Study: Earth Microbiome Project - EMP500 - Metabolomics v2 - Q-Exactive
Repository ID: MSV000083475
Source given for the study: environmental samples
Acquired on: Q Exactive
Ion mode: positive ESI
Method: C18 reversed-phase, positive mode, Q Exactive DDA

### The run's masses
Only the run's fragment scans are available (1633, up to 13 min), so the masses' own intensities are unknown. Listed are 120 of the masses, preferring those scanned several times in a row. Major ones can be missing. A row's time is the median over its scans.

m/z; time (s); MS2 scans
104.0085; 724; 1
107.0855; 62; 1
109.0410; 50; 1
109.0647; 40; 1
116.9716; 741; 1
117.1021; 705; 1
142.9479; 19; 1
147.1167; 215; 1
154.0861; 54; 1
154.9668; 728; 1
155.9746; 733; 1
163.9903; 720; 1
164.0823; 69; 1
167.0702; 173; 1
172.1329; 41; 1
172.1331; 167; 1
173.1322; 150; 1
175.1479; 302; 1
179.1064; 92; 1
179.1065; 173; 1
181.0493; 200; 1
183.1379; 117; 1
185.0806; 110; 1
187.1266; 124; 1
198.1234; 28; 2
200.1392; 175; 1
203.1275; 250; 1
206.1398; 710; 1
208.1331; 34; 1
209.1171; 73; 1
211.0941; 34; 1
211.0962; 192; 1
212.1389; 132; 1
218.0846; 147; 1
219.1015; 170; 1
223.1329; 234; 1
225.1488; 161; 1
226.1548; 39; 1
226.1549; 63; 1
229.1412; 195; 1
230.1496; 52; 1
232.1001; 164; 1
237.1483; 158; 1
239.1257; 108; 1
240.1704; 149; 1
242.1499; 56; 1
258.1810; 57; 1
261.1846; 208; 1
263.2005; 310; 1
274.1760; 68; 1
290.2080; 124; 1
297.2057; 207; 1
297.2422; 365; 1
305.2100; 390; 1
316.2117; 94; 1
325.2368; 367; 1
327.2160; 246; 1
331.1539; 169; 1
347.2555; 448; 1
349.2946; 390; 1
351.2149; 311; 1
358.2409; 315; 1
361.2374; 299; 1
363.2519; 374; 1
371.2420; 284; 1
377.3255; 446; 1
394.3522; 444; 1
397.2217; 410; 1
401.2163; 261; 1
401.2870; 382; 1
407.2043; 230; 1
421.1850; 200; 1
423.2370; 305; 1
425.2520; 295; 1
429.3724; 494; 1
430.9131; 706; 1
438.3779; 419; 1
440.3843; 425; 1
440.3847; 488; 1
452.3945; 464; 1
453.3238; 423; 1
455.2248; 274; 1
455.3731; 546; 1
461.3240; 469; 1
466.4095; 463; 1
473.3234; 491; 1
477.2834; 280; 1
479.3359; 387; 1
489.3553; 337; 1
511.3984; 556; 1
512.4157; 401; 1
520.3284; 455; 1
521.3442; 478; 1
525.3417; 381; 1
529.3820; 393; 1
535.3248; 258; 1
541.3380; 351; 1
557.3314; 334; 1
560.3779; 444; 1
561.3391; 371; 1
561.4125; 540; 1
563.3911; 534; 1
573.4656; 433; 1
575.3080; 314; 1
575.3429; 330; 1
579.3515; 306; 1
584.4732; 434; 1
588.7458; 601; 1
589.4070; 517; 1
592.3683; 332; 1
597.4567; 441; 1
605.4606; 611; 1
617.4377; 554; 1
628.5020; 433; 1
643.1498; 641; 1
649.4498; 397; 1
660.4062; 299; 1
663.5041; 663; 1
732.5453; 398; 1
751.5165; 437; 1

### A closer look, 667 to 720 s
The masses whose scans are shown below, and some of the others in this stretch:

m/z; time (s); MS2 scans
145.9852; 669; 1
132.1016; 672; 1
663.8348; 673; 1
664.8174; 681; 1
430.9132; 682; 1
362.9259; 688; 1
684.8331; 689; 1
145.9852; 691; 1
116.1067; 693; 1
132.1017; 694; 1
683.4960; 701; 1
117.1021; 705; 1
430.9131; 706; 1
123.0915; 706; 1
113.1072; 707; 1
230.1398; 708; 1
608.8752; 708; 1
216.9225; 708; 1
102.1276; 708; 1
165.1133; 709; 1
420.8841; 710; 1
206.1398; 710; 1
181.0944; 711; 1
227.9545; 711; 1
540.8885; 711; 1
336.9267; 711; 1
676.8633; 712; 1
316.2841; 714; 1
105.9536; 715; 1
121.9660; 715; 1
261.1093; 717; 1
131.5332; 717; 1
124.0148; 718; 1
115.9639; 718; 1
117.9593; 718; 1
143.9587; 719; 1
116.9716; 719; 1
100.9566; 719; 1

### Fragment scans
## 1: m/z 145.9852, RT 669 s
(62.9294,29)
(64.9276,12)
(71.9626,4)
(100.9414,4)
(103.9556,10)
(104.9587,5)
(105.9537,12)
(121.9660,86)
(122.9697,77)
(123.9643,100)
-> Reads as inorganic or metal-containing ion. Estimated probability 0.80.

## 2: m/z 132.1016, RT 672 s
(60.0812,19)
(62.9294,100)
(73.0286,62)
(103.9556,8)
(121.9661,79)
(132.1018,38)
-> Likely formula C6H14NO2 ([M]+, ion C6H14NO2+). Some main peaks are unassigned, so the spectrum may be mixed.

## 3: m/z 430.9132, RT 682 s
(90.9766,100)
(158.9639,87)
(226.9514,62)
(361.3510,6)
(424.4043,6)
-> Reads as salt cluster ion. Estimated probability 0.84.

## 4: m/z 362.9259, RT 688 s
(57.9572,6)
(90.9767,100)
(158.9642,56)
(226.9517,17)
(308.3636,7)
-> Reads as salt cluster ion. Estimated probability 0.80.

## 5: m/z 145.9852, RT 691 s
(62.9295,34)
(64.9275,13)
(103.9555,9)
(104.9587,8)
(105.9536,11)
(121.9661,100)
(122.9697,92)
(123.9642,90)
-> Reads as inorganic or metal-containing ion. Estimated probability 0.80.

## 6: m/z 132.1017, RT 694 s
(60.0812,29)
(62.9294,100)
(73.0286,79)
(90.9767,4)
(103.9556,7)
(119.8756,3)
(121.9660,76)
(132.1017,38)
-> Likely formula C6H14NO2 ([M]+, ion C6H14NO2+). Some main peaks are unassigned, so the spectrum may be mixed.

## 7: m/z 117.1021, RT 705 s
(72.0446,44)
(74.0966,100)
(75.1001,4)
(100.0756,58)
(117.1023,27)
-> [M+H]+ of C5H12N2O, probably 1,1-diethylurea, CCN(CC)C(N)=O. Estimated probability 0.75. Class: Organic carbonic acids and derivatives.
Peak formulas, by exact mass: 117.1023 = precursor; 100.0756 = C5H10NO+ loss of NH3; 74.0966 = C4H12N+ loss of HNCO; 72.0446 = C3H6NO+ loss of C2H7N
Possible structures for C5H12N2O [M+H]+ (probability): 1,1-diethylurea, CCN(CC)C(N)=O 75%; something else 25%

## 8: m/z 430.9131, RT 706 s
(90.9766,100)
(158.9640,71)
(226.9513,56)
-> Reads as salt cluster ion. Estimated probability 0.84.

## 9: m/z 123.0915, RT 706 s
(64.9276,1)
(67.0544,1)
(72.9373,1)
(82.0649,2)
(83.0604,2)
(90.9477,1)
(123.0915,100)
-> Composition C7H11N2+; not identified further. Estimated probability 0.99.
Peak formulas, by exact mass: 123.0915 = precursor; 83.0604 = C4H7N2+ loss of C3H4; 82.0649 = C5H8N+ loss of C2H3N; 67.0544 = C5H7+ loss of C2H4N2

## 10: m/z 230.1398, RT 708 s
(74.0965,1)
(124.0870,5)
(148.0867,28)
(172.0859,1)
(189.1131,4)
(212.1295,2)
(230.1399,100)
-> Composition C12H16N5+; not identified further. Estimated probability 1.00. Class: Diazines.
Peak formulas, by exact mass: 230.1399 = precursor; 189.1131 = C10H13N4+ loss of C2H3N; 172.0859 = C10H10N3+ loss of C2H6N2; 148.0867 = C8H10N3+ loss of C4H6N2; 124.0870 = C6H10N3+

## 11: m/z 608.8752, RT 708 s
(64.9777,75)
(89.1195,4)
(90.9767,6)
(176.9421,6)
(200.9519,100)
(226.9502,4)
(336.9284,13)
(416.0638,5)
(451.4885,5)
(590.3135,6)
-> Reads as inorganic or metal-containing ion. Estimated probability 0.80.

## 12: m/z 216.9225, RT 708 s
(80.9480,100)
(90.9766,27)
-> Probably not a sample metabolite as such: salt cluster ion, C2H2O4ClNa4+. This scan alone may not settle the call. Estimated probability 0.95.

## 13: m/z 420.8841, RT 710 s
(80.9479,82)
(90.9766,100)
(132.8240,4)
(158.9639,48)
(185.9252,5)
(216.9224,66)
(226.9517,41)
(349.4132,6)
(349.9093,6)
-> Reads as inorganic or metal-containing ion. Estimated probability 0.80.

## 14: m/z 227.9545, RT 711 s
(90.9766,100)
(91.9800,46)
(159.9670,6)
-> Reads as inorganic or metal-containing ion. Estimated probability 0.80.

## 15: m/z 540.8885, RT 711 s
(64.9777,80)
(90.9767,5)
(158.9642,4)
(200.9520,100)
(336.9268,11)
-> Reads as inorganic or metal-containing ion. Estimated probability 0.80.

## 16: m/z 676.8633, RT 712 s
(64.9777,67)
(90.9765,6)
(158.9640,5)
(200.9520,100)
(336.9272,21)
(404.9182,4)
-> Reads as inorganic or metal-containing ion. Estimated probability 0.80.

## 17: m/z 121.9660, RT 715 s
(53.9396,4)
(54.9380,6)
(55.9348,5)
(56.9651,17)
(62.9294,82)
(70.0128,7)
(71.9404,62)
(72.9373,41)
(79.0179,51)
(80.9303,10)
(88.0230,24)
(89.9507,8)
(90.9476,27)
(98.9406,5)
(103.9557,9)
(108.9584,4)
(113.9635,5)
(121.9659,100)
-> Reads as inorganic or metal-containing ion. Estimated probability 0.80.

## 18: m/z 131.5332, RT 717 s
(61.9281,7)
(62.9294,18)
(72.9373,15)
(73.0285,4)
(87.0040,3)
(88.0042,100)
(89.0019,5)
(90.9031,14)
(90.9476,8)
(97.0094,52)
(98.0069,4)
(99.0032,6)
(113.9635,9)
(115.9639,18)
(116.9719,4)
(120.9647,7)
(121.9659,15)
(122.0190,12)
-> Reads as inorganic or metal-containing ion. This scan alone may not settle the call. Estimated probability 0.78.

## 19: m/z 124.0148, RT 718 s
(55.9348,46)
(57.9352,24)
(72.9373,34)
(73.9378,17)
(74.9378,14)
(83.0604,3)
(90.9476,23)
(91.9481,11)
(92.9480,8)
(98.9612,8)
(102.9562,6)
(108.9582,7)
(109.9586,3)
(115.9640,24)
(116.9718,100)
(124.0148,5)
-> Reads as inorganic or metal-containing ion. Estimated probability 0.80.

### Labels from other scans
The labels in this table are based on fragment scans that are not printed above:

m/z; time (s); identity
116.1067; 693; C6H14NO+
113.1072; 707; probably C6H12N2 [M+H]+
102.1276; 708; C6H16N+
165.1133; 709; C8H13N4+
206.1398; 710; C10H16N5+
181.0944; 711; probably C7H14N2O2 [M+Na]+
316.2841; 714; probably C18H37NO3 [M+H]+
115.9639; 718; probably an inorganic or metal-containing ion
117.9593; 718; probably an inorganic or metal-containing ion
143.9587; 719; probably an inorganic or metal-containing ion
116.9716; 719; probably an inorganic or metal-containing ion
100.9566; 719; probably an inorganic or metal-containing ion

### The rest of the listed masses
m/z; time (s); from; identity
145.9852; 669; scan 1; probably an inorganic or metal-containing ion
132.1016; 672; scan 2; probably C6H14NO2 [M]+ (the spectrum may be mixed)
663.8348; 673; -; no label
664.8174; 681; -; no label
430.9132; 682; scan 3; probably a salt cluster ion
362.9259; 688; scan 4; probably a salt cluster ion
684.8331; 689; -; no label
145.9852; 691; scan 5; probably an inorganic or metal-containing ion
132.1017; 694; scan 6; probably C6H14NO2 [M]+ (the spectrum may be mixed)
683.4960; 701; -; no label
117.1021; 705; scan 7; likely 1,1-diethylurea, C5H12N2O [M+H]+, usually a lab contaminant
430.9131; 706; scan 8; probably a salt cluster ion
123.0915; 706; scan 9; C7H11N2+
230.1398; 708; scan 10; C12H16N5+
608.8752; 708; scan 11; probably an inorganic or metal-containing ion
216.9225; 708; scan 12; probably a salt cluster ion
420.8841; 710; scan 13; probably an inorganic or metal-containing ion
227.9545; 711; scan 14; probably an inorganic or metal-containing ion
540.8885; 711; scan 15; probably an inorganic or metal-containing ion
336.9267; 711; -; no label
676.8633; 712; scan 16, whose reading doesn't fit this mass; no label
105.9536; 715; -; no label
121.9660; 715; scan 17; probably an inorganic or metal-containing ion
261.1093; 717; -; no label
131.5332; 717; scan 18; probably an inorganic or metal-containing ion
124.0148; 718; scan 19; probably an inorganic or metal-containing ion